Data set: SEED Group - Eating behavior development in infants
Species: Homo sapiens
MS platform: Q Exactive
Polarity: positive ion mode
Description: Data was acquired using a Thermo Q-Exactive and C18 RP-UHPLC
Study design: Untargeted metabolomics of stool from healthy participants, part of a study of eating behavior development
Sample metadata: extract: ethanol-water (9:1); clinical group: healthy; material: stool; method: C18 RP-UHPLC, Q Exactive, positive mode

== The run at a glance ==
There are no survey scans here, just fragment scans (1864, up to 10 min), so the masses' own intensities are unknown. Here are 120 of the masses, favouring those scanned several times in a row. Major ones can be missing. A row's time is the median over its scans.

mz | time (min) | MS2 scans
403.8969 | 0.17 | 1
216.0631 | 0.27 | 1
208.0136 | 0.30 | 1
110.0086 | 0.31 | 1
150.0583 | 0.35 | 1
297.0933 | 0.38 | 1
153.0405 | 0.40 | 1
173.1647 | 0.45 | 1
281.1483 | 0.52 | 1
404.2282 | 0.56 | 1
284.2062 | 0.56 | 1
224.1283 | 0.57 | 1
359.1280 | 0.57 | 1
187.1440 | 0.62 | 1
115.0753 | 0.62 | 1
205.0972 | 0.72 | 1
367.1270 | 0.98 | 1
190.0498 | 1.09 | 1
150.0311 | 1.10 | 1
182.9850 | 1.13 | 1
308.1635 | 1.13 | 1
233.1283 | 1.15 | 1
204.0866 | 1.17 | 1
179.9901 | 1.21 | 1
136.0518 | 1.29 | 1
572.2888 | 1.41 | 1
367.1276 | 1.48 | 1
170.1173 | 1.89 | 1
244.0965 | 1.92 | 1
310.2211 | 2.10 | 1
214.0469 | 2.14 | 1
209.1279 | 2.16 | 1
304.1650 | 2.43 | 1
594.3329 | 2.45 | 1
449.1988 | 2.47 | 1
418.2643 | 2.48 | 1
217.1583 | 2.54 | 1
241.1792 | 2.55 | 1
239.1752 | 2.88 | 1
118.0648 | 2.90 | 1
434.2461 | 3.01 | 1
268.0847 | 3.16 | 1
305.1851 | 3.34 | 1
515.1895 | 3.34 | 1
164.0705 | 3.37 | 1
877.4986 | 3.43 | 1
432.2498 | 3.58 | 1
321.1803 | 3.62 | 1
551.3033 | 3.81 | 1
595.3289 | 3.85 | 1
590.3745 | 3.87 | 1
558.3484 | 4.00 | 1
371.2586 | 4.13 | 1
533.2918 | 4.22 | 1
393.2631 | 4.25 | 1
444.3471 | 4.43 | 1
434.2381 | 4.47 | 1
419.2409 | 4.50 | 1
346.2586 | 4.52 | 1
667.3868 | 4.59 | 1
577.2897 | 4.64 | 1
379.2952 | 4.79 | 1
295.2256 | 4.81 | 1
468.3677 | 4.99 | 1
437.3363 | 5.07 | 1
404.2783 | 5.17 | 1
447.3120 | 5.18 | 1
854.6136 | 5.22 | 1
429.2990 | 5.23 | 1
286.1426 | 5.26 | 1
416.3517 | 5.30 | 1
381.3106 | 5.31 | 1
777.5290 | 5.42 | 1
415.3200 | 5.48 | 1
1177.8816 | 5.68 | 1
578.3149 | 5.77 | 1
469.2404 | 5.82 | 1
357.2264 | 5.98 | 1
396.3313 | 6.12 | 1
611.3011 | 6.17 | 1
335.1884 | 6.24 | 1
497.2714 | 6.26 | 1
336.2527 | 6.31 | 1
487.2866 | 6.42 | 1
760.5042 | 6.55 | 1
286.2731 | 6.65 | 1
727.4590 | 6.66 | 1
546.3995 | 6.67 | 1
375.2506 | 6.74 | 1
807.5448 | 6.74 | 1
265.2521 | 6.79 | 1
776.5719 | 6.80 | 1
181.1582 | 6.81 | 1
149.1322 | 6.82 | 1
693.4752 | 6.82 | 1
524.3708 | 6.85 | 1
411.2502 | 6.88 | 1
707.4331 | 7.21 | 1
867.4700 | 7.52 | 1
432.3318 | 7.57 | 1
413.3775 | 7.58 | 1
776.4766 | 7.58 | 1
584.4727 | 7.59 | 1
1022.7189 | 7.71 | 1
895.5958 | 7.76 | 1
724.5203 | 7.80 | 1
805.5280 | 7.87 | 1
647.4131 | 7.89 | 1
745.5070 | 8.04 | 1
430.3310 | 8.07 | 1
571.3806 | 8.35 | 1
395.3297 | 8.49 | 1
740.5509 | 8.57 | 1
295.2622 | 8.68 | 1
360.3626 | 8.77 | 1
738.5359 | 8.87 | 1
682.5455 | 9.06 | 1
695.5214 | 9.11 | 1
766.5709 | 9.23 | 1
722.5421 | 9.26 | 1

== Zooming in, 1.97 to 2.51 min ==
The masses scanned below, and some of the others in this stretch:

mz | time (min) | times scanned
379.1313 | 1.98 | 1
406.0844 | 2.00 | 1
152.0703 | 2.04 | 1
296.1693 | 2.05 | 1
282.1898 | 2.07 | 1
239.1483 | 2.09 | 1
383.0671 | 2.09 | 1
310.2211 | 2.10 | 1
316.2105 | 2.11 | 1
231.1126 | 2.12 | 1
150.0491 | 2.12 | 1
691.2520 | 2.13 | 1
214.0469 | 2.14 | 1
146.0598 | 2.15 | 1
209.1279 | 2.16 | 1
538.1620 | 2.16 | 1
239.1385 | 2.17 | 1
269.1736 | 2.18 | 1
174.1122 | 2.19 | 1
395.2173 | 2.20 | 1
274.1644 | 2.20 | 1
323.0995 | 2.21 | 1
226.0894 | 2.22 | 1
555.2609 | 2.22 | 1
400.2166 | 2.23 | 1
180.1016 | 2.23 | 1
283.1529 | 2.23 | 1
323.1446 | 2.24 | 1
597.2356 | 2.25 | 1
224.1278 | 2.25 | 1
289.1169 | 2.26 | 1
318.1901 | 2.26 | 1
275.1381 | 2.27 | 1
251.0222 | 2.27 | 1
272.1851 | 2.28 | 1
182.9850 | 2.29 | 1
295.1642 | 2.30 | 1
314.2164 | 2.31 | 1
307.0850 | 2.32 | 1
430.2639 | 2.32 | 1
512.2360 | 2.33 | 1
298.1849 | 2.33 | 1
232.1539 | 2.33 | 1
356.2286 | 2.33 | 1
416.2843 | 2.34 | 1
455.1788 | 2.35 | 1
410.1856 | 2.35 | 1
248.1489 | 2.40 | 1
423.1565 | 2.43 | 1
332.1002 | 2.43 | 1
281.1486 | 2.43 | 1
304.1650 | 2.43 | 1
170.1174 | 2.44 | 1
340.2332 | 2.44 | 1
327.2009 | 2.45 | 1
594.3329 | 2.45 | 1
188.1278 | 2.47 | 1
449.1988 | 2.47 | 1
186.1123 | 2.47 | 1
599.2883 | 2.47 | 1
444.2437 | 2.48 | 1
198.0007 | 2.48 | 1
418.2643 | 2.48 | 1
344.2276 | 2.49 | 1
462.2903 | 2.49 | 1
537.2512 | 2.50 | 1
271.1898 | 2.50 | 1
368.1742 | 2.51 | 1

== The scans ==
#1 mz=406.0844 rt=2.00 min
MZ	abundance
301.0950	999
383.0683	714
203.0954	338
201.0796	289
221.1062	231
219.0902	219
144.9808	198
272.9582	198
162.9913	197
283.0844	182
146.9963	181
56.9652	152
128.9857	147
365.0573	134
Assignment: Likely calcium adduct ion: CaC14H24NO8S+. Estimated probability 0.68.

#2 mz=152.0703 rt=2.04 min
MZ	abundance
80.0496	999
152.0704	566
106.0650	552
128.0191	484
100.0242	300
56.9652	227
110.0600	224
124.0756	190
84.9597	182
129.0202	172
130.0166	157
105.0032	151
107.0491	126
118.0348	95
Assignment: The ion is C8H10NO2+. Estimated probability 0.98.
Peak formulas, by exact mass:
m/z 80.0496 C5H6N+ (C3H4O2 lost)
m/z 106.0650 C7H8N+ (CH2O2 lost)
m/z 107.0491 C7H7O+ (CH3NO lost)
m/z 110.0600 C6H8NO+ (C2H2O lost)
m/z 124.0756 C7H10NO+ (CO lost)
m/z 152.0704 precursor

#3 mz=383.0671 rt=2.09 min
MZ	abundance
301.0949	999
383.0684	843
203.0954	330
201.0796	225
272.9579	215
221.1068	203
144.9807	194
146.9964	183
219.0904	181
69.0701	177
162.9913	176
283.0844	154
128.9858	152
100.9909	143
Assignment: Likely calcium adduct ion: CaC12H23O9S+. Estimated probability 0.62.

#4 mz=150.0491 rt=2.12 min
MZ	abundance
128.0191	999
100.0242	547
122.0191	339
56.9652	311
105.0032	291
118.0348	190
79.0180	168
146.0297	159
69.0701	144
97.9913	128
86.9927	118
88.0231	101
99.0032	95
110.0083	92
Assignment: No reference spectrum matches. No formula scored well. Mass differences fit C2H4 to 122.0191.

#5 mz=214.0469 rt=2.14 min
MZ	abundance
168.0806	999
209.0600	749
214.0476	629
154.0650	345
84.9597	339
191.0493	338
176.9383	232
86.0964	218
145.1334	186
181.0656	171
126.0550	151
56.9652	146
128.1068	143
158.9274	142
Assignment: Tentative composition C10H9NNaO3+. Another ion of the same compound would help confirm this. Much of the strong signal is not assigned to this ion.

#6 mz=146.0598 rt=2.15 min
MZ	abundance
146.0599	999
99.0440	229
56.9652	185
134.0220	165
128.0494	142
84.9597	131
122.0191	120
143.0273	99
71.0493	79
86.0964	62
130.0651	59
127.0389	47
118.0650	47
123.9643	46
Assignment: Tentative composition C9H8NO+. May be an in-source fragment.

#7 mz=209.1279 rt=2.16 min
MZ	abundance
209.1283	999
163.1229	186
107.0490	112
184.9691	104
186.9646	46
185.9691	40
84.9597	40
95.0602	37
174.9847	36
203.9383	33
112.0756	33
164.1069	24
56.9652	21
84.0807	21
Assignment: Tentative composition C11H17N2O2+. Estimated probability 0.89.
Peak formulas, by exact mass:
m/z 84.0807 C5H10N+ (C6H7NO2 lost)
m/z 95.0602 C5H7N2+ (C6H10O2 lost)
m/z 107.0490 C7H7O+ (C4H10N2O lost)
m/z 112.0756 C6H10NO+ (C5H7NO lost)
m/z 163.1229 C10H15N2+ (CH2O2 lost)
m/z 164.1069 C10H14NO+ (CH3NO lost)
m/z 209.1283 precursor

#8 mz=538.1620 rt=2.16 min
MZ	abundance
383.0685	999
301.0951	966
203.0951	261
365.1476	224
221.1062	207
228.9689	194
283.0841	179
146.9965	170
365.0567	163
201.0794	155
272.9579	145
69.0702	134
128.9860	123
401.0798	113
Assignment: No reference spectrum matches. No formula scored well. Low-mass fragments fit 69.0702 C5H9+.

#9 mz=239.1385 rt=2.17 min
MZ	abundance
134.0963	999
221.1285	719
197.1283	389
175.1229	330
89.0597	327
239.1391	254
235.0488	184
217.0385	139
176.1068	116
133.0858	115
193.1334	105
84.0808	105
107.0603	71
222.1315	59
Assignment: Ion C12H19N2O3+, likely [M+H]+ of C12H18N2O3; structure open. Estimated probability 0.93. Likely class: Carboxylic acids and derivatives.
Possible structures for C12H18N2O3 [M+H]+ (probability):
CC(=O)NC(CCCCn1cccc1)C(=O)O (in silico), p=13%
CC(=O)c1cccn1CCCCC(N)C(=O)O (in silico), p=6%
other, p=81%
Peak formulas, by exact mass:
m/z 84.0808 C5H10N+ (C7H9NO3 lost)
m/z 107.0603 C6H7N2+ (C6H12O3 lost)
m/z 134.0963 C9H12N+ (C3H7NO3 lost)
m/z 175.1229 C11H15N2+ (CH2O2 + H2O lost)
m/z 176.1068 C11H14NO+ (CH5NO2 lost)
m/z 193.1334 C11H17N2O+ (CH2O2 lost)
m/z 197.1283 C10H17N2O2+ (C2H2O lost)
m/z 221.1285 C12H17N2O2+ (H2O lost)
m/z 239.1391 precursor

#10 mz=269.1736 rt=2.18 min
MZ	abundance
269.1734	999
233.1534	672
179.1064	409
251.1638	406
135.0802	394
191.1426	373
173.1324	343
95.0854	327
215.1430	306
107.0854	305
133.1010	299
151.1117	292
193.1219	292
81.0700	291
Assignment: Ion C15H25O4+, likely [M+H]+ of C15H24O4; structure open. Estimated probability 0.88.
Possible structures for C15H24O4 [M+H]+ (probability):
Deoxydihydro-artemisinin, CC1CCC2C(C)C(O)OC3OC4(C)CCC1C32O4, p=10%
CC1CCC2C(C)COC3OC4(C)CCC1C32OO4, p=3%
other, p=87%
Peak formulas, by exact mass:
m/z 81.0700 C6H9+ (C9H16O4 lost)
m/z 95.0854 C7H11+ (C8H14O4 lost)
m/z 107.0854 C8H11+ (C7H14O4 lost)
m/z 133.1010 C10H13+ (C5H12O4 lost)
m/z 135.0802 C9H11O+ (C6H14O3 lost)
m/z 151.1117 C10H15O+ (C5H10O3 lost)
m/z 173.1324 C13H17+
m/z 179.1064 C11H15O2+ (C4H10O2 lost)
m/z 191.1426 C13H19O+ (C2H6O3 lost)
m/z 193.1219 C12H17O2+ (C3H8O2 lost)
m/z 215.1430 C15H19O+ (3 H2O lost)
m/z 233.1534 C15H21O2+ (2 H2O lost)
m/z 251.1638 C15H23O3+ (H2O lost)
m/z 269.1734 precursor

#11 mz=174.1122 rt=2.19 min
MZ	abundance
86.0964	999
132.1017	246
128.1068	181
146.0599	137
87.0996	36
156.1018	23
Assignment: Level 2: N-acetyl-l-leucine | C8H15NO3 | [M+H]+ | CC(=O)NC(CC(C)C)C(=O)O Isomers are not excluded. Compound class: Organic acids and derivatives / Carboxylic acids and derivatives.
Peak formulas, by exact mass:
m/z 86.0964 C5H12N+ (C3H4O3 lost)
m/z 128.1068 C7H14NO+ (CH2O2 lost)
m/z 132.1017 C6H14NO2+ (C2H2O lost)

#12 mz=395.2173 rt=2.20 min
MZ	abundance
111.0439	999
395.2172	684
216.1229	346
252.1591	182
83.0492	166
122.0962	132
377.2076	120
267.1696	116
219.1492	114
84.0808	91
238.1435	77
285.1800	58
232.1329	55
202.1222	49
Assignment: Ion C20H31N2O6+, likely [M+H]+ of C20H30N2O6; structure open. Estimated probability 0.89.
Peak formulas, by exact mass:
m/z 83.0492 C5H7O+
m/z 84.0808 C5H10N+
m/z 111.0439 C6H7O2+
m/z 122.0962 C8H12N+
m/z 202.1222 C13H16NO+ (C7H15NO5 lost)
m/z 216.1229 C10H18NO4+ (C10H13NO2 lost)
m/z 219.1492 C13H19N2O+ (C7H12O5 lost)
m/z 232.1329 C14H18NO2+ (C6H13NO4 lost)
m/z 238.1435 C13H20NO3+ (C7H11NO3 lost)
m/z 252.1591 C14H22NO3+ (C6H9NO3 lost)
m/z 267.1696 C14H23N2O3+ (C6H8O3 lost)
m/z 285.1800 C14H25N2O4+ (C6H6O2 lost)
m/z 377.2076 C20H29N2O5+ (H2O lost)
m/z 395.2172 precursor

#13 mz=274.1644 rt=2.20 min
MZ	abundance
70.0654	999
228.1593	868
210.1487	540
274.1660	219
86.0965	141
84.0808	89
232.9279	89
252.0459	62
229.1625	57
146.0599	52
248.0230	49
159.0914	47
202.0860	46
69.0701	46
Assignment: Tentative composition C13H24NO5+. Estimated probability 0.87. Likely class: Carboxylic acids and derivatives.
Possible structures for C13H23NO5 [M+H]+ (probability):
4-hydroxy-3-methyl-2-(2-oxooctanoylamino)butanoic acid, CCCCCCC(=O)C(=O)NC(C(=O)O)C(C)CO, p=10%
CC(NC(CCC1CCCC(O)C1)C(=O)O)C(=O)O (in silico), p=4%
4-hydroxy-2-methyl-2-(2-oxooctanoylamino)butanoic acid, CCCCCCC(=O)C(=O)NC(C)(CCO)C(=O)O, p=4%
other, p=82%
Peak formulas, by exact mass:
m/z 69.0701 C5H9+
m/z 70.0654 C4H8N+
m/z 84.0808 C5H10N+ (C8H14O5 lost)
m/z 86.0965 C5H12N+ (C8H12O5 lost)
m/z 146.0599 C9H8NO+
m/z 210.1487 C12H20NO2+ (CH2O2 + H2O lost)
m/z 228.1593 C12H22NO3+ (CH2O2 lost)
m/z 274.1660 precursor

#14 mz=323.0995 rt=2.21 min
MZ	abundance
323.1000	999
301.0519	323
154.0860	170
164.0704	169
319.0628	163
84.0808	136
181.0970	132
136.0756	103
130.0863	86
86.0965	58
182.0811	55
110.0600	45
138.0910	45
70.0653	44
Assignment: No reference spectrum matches. No formula scored well. Mass differences fit C2H8NO4P to 182.0811. Low-mass fragments fit 136.0756 C8H10NO+, 130.0863 C6H12NO2+, 110.0600 C6H8NO+, 86.0965 C5H12N+, 84.0808 C5H10N+, 70.0653 C4H8N+.

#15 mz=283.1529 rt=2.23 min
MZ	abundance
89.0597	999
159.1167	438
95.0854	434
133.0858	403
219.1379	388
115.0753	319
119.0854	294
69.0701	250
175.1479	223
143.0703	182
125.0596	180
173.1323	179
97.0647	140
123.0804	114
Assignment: The ion is C15H23O5+. Estimated probability 0.99.
Peak formulas, by exact mass:
m/z 69.0701 C5H9+
m/z 89.0597 C4H9O2+ (C11H14O3 lost)
m/z 95.0854 C7H11+ (C8H12O5 lost)
m/z 97.0647 C6H9O+ (C9H14O4 lost)
m/z 115.0753 C6H11O2+ (C9H12O3 lost)
m/z 119.0854 C9H11+ (C6H12O5 lost)
m/z 123.0804 C8H11O+ (C7H12O4 lost)
m/z 125.0596 C7H9O2+ (C8H14O3 lost)
m/z 133.0858 C6H13O3+ (C9H10O2 lost)
m/z 143.0703 C7H11O3+ (C8H12O2 lost)
m/z 159.1167 C12H15+ (C3H8O5 lost)
m/z 173.1323 C13H17+ (C2H6O5 lost)
m/z 175.1479 C13H19+ (C2H4O5 lost)
m/z 219.1379 C14H19O2+ (CH2O2 + H2O lost)

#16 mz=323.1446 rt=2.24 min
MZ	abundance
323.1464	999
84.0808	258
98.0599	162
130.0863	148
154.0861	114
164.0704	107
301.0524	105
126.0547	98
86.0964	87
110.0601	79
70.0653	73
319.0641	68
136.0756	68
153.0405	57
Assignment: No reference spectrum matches. Ranked ion formulas (unconfirmed): C12H23N2O8+ 0.41. Low-mass fragments fit 130.0863 C6H12NO2+, 110.0601 C6H8NO+, 98.0599 C5H8NO+, 86.0964 C5H12N+, 84.0808 C5H10N+, 70.0653 C4H8N+.

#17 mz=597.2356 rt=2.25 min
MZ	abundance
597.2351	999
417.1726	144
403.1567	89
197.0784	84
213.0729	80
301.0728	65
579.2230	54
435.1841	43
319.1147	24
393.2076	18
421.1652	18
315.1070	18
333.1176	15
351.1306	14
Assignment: Tentative composition C23H42NaO16+. Another ion of the same compound would help confirm this. Estimated probability 0.65.
Peak formulas, by exact mass:
m/z 197.0784 C8H14NaO4+
m/z 213.0729 C8H14NaO5+
m/z 315.1070 C14H19O8+
m/z 333.1176 C14H21O9+
m/z 393.2076 C16H34NaO9+
m/z 403.1567 C16H28NaO10+ (C7H14O6 lost)
m/z 417.1726 C17H30NaO10+ (C6H12O6 lost)
m/z 435.1841 C17H32NaO11+ (C6H10O5 lost)
m/z 579.2230 C23H40NaO15+ (H2O lost)
m/z 597.2351 precursor

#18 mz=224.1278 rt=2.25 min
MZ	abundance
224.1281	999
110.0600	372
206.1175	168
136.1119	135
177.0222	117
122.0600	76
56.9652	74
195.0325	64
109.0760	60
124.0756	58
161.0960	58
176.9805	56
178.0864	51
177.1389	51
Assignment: The ion is C12H18NO3+. Estimated probability 0.99.
Peak formulas, by exact mass:
m/z 110.0600 C6H8NO+ (C6H10O2 lost)
m/z 122.0600 C7H8NO+ (C5H10O2 lost)
m/z 124.0756 C7H10NO+ (C5H8O2 lost)
m/z 136.1119 C9H14N+ (C3H4O3 lost)
m/z 161.0960 C11H13O+ (CH5NO2 lost)
m/z 178.0864 C10H12NO2+ (C2H6O lost)
m/z 206.1175 C12H16NO2+ (H2O lost)
m/z 224.1281 precursor

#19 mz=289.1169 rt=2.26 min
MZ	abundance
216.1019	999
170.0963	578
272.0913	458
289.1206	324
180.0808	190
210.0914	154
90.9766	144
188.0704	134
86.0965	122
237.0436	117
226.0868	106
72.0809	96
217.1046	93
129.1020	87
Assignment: Tentatively O=C(O)CCC1NC(C(=O)O)Cc2c1[nH]c1ccccc21 (C15H16N2O4, [M+H]+). Estimated probability 0.56. Likely class: Harmala alkaloids.
Possible structures for C15H16N2O4 [M+H]+ (probability):
O=C(O)CCC1NC(C(=O)O)Cc2c1[nH]c1ccccc21, p=56%
O=C(O)CCC1(C(=O)O)NCCc2c1[nH]c1ccccc21, p=4%
other, p=40%
Peak formulas, by exact mass:
m/z 72.0809 C4H10N+
m/z 86.0965 C5H12N+
m/z 170.0963 C12H12N+ (C3H5NO4 lost)
m/z 180.0808 C13H10N+ (C2H7NO4 lost)
m/z 188.0704 C11H10NO2+ (C4H7NO2 lost)
m/z 210.0914 C14H12NO+ (CH5NO3 lost)
m/z 216.1019 C13H14NO2+ (C2H3NO2 lost)
m/z 226.0868 C14H12NO2+ (CH5NO2 lost)
m/z 272.0913 C15H14NO4+ (NH3 lost)
m/z 289.1206 precursor

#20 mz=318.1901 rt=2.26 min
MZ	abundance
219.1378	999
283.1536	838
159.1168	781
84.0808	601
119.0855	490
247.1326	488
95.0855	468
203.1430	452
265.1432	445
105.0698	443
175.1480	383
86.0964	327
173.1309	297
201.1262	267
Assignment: The ion is C15H28NO6+. Estimated probability 0.97.
Peak formulas, by exact mass:
m/z 95.0855 C7H11+
m/z 105.0698 C8H9+
m/z 119.0855 C9H11+
m/z 159.1168 C12H15+
m/z 175.1480 C13H19+
m/z 201.1262 C14H17O+
m/z 203.1430 C14H19O+
m/z 219.1378 C14H19O2+
m/z 247.1326 C15H19O3+
m/z 265.1432 C15H21O4+ (2 H2O + NH3 lost)
m/z 283.1536 C15H23O5+ (H2O + NH3 lost)

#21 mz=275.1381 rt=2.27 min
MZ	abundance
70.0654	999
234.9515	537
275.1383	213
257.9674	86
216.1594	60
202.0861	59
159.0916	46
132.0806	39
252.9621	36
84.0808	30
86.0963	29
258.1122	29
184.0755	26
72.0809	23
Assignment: Tentative composition C15H19N2O3+. Estimated probability 0.51.
Possible structures for C15H18N2O3 [M+H]+ (probability):
O=C(O)C1Cc2ccccc2CN1C(=O)C1CCCN1, p=32%
other, p=68%
Peak formulas, by exact mass:
m/z 70.0654 C4H8N+
m/z 159.0916 C10H11N2+ (C5H8O3 lost)
m/z 202.0861 C12H12NO2+ (C3H7NO lost)
m/z 275.1383 precursor

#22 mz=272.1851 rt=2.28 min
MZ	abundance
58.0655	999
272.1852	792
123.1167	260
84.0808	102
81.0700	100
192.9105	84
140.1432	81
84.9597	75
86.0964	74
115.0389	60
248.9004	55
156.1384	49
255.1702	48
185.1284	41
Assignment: Ion C14H26NO4+, likely [M+H]+ of C14H25NO4; structure open. Estimated probability 0.93. Likely class: Fatty Acyls.
Possible structures for C14H25NO4 [M+H]+ (probability):
COC(=O)CCC(=O)OC1CC(C)(C)NC(C)(C)C1, p=25%
CC1(C)CC(OC(=O)CCCC(=O)O)CC(C)(C)N1, p=23%
CC(CC(=O)OC1CC(C)(C)NC(C)(C)C1)C(=O)O, p=4%
other, p=48%
Peak formulas, by exact mass:
m/z 58.0655 C3H8N+
m/z 81.0700 C6H9+ (C8H17NO4 lost)
m/z 84.0808 C5H10N+ (C9H16O4 lost)
m/z 86.0964 C5H12N+ (C9H14O4 lost)
m/z 115.0389 C5H7O3+ (C9H19NO lost)
m/z 123.1167 C9H15+ (C5H11NO4 lost)
m/z 140.1432 C9H18N+ (C5H8O4 lost)
m/z 156.1384 C9H18NO+ (C5H8O3 lost)
m/z 272.1852 precursor

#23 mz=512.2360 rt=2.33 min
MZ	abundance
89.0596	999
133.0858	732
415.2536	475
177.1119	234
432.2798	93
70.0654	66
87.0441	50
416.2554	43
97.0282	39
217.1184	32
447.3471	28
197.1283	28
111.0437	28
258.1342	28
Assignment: Likely O=S(=O)(O)OCCOCCOCCOCCOCCOCCOCCOCCOCCO (C18H38O13S, [M+NH4]+). Estimated probability 0.71. Likely class: Organic sulfuric acids and derivatives.
Possible structures for C18H38O13S [M+NH4]+ (probability):
O=S(=O)(O)OCCOCCOCCOCCOCCOCCOCCOCCOCCO, p=71%
other, p=29%
Peak formulas, by exact mass:
m/z 87.0441 C4H7O2+
m/z 89.0596 C4H9O2+
m/z 133.0858 C6H13O3+
m/z 177.1119 C8H17O4+
m/z 415.2536 C18H39O10+ (H3NO3S lost)

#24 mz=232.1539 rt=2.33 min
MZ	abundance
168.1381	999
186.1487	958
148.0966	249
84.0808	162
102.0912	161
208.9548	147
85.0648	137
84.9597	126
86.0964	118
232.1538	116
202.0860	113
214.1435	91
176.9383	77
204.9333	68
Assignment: The ion is C11H22NO4+. Estimated probability 1.00. Likely class: Carboxylic acids and derivatives.
Peak formulas, by exact mass:
m/z 84.0808 C5H10N+ (C6H12O4 lost)
m/z 85.0648 C5H9O+ (C6H13NO3 lost)
m/z 86.0964 C5H12N+ (C6H10O4 lost)
m/z 102.0912 C5H12NO+ (C6H10O3 lost)
m/z 148.0966 C6H14NO3+ (C5H8O lost)
m/z 168.1381 C10H18NO+ (CH2O2 + H2O lost)
m/z 186.1487 C10H20NO2+ (CH2O2 lost)
m/z 214.1435 C11H20NO3+ (H2O lost)
m/z 232.1538 precursor

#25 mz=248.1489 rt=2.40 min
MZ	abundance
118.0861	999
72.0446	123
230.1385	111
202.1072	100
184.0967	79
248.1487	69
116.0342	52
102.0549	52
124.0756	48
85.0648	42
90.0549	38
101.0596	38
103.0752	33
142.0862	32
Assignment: Likely CCOC(=O)CCNC(=O)C(O)C(C)(C)CO (C11H21NO5, [M+H]+). Estimated probability 0.74. Likely class: Carboxylic acids and derivatives.
Possible structures for C11H21NO5 [M+H]+ (probability):
CCOC(=O)CCNC(=O)C(O)C(C)(C)CO, p=74%
other, p=26%
Peak formulas, by exact mass:
m/z 72.0446 C3H6NO+ (C8H16O4 lost)
m/z 85.0648 C5H9O+ (C6H13NO4 lost)
m/z 102.0549 C4H8NO2+ (C7H14O3 lost)
m/z 116.0342 C4H6NO3+ (C7H16O2 lost)
m/z 118.0861 C5H12NO2+ (C6H10O3 lost)
m/z 124.0756 C7H10NO+
m/z 184.0967 C9H14NO3+
m/z 202.1072 C9H16NO4+ (C2H6O lost)
m/z 230.1385 C11H20NO4+ (H2O lost)
m/z 248.1487 precursor

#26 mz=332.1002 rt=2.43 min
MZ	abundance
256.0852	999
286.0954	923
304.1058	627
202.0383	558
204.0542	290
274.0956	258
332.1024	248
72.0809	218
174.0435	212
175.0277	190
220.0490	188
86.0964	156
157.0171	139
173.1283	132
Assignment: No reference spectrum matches. Ranked ion formulas (unconfirmed): C13H19ClN3O5+ 0.12. Mass differences fit CO to 304.1058, CH2O2 to 286.0954. Low-mass fragments fit 86.0964 C5H12N+, 72.0809 C4H10N+.

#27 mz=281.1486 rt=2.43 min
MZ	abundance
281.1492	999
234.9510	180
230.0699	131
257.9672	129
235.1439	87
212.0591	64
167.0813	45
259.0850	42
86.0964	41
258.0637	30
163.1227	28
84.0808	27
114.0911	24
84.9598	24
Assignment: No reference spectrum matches. No formula scored well. Mass differences fit CH2O2 to 235.1439. Low-mass fragments fit 163.1227 C10H15N2+, 86.0964 C5H12N+, 84.0808 C5H10N+.

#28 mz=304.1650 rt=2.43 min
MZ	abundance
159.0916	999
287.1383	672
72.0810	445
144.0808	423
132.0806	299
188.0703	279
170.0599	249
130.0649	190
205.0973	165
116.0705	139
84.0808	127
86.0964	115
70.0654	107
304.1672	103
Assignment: Likely Val-trp, CC(C)C(N)C(=O)NC(Cc1c[nH]c2ccccc12)C(=O)O or a close isomer (C16H21N3O3, [M+H]+). Estimated probability 0.73. Likely class: Carboxylic acids and derivatives.
Peak formulas, by exact mass:
m/z 70.0654 C4H8N+
m/z 72.0810 C4H10N+
m/z 84.0808 C5H10N+
m/z 86.0964 C5H12N+
m/z 116.0705 C5H10NO2+ (C11H12N2O lost)
m/z 130.0649 C9H8N+ (C7H14N2O3 lost)
m/z 132.0806 C9H10N+ (C7H12N2O3 lost)
m/z 144.0808 C10H10N+ (C6H12N2O3 lost)
m/z 159.0916 C10H11N2+ (C6H11NO3 lost)
m/z 170.0599 C11H8NO+ (C5H14N2O2 lost)
m/z 188.0703 C11H10NO2+ (C5H12N2O lost)
m/z 205.0973 C11H13N2O2+ (C5H9NO lost)
m/z 287.1383 C16H19N2O3+ (NH3 lost)
m/z 304.1672 precursor

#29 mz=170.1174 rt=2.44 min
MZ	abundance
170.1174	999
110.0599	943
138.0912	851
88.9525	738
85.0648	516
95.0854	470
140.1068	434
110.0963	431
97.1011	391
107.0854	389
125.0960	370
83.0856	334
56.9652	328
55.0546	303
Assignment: Ion C9H16NO2+, likely [M+H]+ of C9H15NO2; structure open. Estimated probability 0.80.
Peak formulas, by exact mass:
m/z 55.0546 C4H7+ (C5H9NO2 lost)
m/z 83.0856 C6H11+ (C3H5NO2 lost)
m/z 85.0648 C5H9O+ (C4H7NO lost)
m/z 95.0854 C7H11+ (C2H5NO2 lost)
m/z 97.1011 C7H13+ (C2H3NO2 lost)
m/z 107.0854 C8H11+ (CH5NO2 lost)
m/z 110.0599 C6H8NO+ (C3H8O lost)
m/z 110.0963 C7H12N+ (C2H4O2 lost)
m/z 125.0960 C8H13O+ (CH3NO lost)
m/z 138.0912 C8H12NO+ (CH4O lost)
m/z 140.1068 C8H14NO+ (CH2O lost)
m/z 170.1174 precursor

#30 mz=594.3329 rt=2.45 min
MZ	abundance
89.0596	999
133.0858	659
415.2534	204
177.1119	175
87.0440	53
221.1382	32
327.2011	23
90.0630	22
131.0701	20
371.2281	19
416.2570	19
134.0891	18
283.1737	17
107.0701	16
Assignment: Ion C24H52NO15+, likely [M+NH4]+ of C24H48O15; structure open. Estimated probability 0.99. Likely class: Organooxygen compounds.
Possible structures for C24H48O15 [M+NH4]+ (probability):
OCCOCCOCCOCCOCCOCCOCCOCCOCCOC1OC(CO)C(O)C(O)C1O (in silico), p=21%
other, p=79%
Peak formulas, by exact mass:
m/z 87.0440 C4H7O2+
m/z 89.0596 C4H9O2+
m/z 133.0858 C6H13O3+
m/z 177.1119 C8H17O4+
m/z 415.2534 C18H39O10+ (C6H13NO5 lost)

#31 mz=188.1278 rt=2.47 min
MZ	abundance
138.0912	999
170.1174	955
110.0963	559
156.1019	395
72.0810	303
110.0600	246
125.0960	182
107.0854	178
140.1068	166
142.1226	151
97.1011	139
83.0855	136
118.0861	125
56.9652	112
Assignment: Ion C9H18NO3+, likely [M+H]+ of C9H17NO3; structure open. Estimated probability 0.94.
Peak formulas, by exact mass:
m/z 72.0810 C4H10N+ (C5H8O3 lost)
m/z 83.0855 C6H11+ (C3H7NO3 lost)
m/z 97.1011 C7H13+ (C2H5NO3 lost)
m/z 107.0854 C8H11+
m/z 110.0600 C6H8NO+
m/z 110.0963 C7H12N+ (C2H6O3 lost)
m/z 118.0861 C5H12NO2+ (C4H6O lost)
m/z 125.0960 C8H13O+ (CH5NO2 lost)
m/z 138.0912 C8H12NO+
m/z 140.1068 C8H14NO+ (CH4O2 lost)
m/z 142.1226 C8H16NO+ (CH2O2 lost)
m/z 156.1019 C8H14NO2+ (CH4O lost)
m/z 170.1174 C9H16NO2+ (H2O lost)

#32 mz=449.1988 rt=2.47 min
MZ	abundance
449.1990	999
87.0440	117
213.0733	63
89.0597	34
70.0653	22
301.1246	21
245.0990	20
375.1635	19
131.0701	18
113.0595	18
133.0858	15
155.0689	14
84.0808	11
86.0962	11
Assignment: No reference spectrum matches. No formula scored well. Low-mass fragments fit 89.0597 C4H9O2+, 87.0440 C4H7O2+, 86.0962 C5H12N+, 84.0808 C5H10N+, 70.0653 C4H8N+.

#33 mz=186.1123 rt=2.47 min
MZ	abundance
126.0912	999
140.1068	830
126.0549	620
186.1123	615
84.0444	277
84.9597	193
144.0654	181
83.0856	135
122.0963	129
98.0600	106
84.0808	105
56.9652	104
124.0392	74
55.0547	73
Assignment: The ion is C9H16NO3+. Estimated probability 0.98.
Peak formulas, by exact mass:
m/z 55.0547 C4H7+ (C5H9NO3 lost)
m/z 83.0856 C6H11+ (C3H5NO3 lost)
m/z 84.0444 C4H6NO+ (C5H10O2 lost)
m/z 84.0808 C5H10N+ (C4H6O3 lost)
m/z 98.0600 C5H8NO+ (C4H8O2 lost)
m/z 122.0963 C8H12N+ (CH2O2 + H2O lost)
m/z 124.0392 C6H6NO2+
m/z 126.0549 C6H8NO2+ (C3H8O lost)
m/z 126.0912 C7H12NO+ (C2H4O2 lost)
m/z 140.1068 C8H14NO+ (CH2O2 lost)
m/z 144.0654 C6H10NO3+ (C3H6 lost)
m/z 186.1123 precursor

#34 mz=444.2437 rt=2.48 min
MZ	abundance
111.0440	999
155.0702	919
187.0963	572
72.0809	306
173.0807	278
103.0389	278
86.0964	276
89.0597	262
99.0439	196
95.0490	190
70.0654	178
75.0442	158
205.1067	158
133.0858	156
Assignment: The ion is C18H38NO11+. Estimated probability 0.95. Likely class: Organooxygen compounds.
Peak formulas, by exact mass:
m/z 75.0442 C3H7O2+
m/z 89.0597 C4H9O2+
m/z 95.0490 C6H7O+
m/z 99.0439 C5H7O2+
m/z 103.0389 C4H7O3+
m/z 111.0440 C6H7O2+
m/z 133.0858 C6H13O3+
m/z 155.0702 C8H11O3+
m/z 173.0807 C8H13O4+
m/z 187.0963 C9H15O4+
m/z 205.1067 C9H17O5+

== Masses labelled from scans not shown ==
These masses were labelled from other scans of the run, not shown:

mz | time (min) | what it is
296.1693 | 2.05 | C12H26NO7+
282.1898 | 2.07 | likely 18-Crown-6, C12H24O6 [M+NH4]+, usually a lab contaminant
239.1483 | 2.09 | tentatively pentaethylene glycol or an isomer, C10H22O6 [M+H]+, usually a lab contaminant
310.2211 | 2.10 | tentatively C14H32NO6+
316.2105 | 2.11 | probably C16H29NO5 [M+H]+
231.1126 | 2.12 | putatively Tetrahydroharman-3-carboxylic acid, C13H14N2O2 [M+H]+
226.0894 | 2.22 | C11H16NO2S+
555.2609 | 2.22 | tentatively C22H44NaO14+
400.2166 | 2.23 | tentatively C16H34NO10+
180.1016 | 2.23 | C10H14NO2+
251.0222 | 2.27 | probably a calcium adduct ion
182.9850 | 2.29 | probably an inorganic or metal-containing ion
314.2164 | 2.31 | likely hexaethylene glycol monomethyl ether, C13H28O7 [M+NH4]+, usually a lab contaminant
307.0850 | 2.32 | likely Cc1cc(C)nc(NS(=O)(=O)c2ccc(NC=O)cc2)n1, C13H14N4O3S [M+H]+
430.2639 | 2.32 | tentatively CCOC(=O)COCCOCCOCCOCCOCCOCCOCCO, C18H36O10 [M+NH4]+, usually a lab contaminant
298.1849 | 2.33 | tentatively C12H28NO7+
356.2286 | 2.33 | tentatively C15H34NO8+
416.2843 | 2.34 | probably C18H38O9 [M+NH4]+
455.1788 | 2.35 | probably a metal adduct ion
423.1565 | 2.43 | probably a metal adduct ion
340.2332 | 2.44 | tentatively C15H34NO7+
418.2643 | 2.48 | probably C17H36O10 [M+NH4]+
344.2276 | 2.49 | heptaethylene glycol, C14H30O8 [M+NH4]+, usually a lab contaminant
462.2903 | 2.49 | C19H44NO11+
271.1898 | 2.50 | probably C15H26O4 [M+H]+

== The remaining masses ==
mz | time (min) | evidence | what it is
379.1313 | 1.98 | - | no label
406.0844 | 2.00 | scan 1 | probably a calcium adduct ion
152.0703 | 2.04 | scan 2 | C8H10NO2+
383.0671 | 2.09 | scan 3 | probably a calcium adduct ion
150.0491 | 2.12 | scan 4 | no label
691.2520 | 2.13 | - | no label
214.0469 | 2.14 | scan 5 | tentatively C10H9NNaO3+ (the spectrum may be mixed)
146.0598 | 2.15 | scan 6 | tentatively C9H8NO+
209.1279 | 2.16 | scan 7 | tentatively C11H17N2O2+
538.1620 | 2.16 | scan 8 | no label
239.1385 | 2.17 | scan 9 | probably C12H18N2O3 [M+H]+
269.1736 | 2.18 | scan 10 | probably C15H24O4 [M+H]+
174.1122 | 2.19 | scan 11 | putatively N-acetyl-l-leucine or an isomer, C8H15NO3 [M+H]+
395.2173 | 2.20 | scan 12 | probably C20H30N2O6 [M+H]+
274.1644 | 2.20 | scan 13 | tentatively C13H24NO5+
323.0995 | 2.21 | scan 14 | no label
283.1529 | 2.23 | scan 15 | C15H23O5+
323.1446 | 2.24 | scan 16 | no label
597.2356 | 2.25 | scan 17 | tentatively C23H42NaO16+
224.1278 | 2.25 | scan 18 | C12H18NO3+
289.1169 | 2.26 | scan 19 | tentatively O=C(O)CCC1NC(C(=O)O)Cc2c1[nH]c1ccccc21, C15H16N2O4 [M+H]+
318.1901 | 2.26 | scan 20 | C15H28NO6+
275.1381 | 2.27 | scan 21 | tentatively C15H19N2O3+
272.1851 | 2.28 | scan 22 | probably C14H25NO4 [M+H]+
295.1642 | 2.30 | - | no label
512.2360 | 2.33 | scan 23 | likely O=S(=O)(O)OCCOCCOCCOCCOCCOCCOCCOCCOCCO, C18H38O13S [M+NH4]+, usually a lab contaminant
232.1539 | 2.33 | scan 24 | C11H22NO4+
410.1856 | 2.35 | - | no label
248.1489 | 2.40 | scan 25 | likely CCOC(=O)CCNC(=O)C(O)C(C)(C)CO, C11H21NO5 [M+H]+
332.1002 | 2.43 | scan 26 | no label
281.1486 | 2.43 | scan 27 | no label
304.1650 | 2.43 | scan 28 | likely Val-trp or an isomer, C16H21N3O3 [M+H]+
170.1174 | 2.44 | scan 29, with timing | probably [M+H-H2O]+ of the molecule that gives 188.1278 (C9H17NO3)
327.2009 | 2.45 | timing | probably [M+H]+ of the molecule that gives 344.2276 (heptaethylene glycol), usually a lab contaminant
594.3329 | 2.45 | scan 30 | probably C24H48O15 [M+NH4]+
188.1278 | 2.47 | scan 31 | probably C9H17NO3 [M+H]+
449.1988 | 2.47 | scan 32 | no label
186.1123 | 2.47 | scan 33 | C9H16NO3+
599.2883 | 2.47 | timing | probably [M+Na]+ of the molecule that gives 594.3329 (C24H48O15)
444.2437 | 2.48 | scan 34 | C18H38NO11+
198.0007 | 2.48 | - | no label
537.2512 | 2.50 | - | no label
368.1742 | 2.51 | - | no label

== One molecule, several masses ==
- At 2.45 min, 2 masses probably come from one molecule, C24H48O15: 594.3329 [M+NH4]+ and 599.2883 [M+Na]+.
- At 2.47 min, 2 masses probably come from one molecule, C9H17NO3: 188.1278 [M+H]+ and 170.1174 [M+H-H2O]+.
- At 2.49 min, 2 masses probably come from one molecule, heptaethylene glycol (C14H30O8), usually a lab contaminant: 344.2276 [M+NH4]+ and 327.2009 [M+H]+.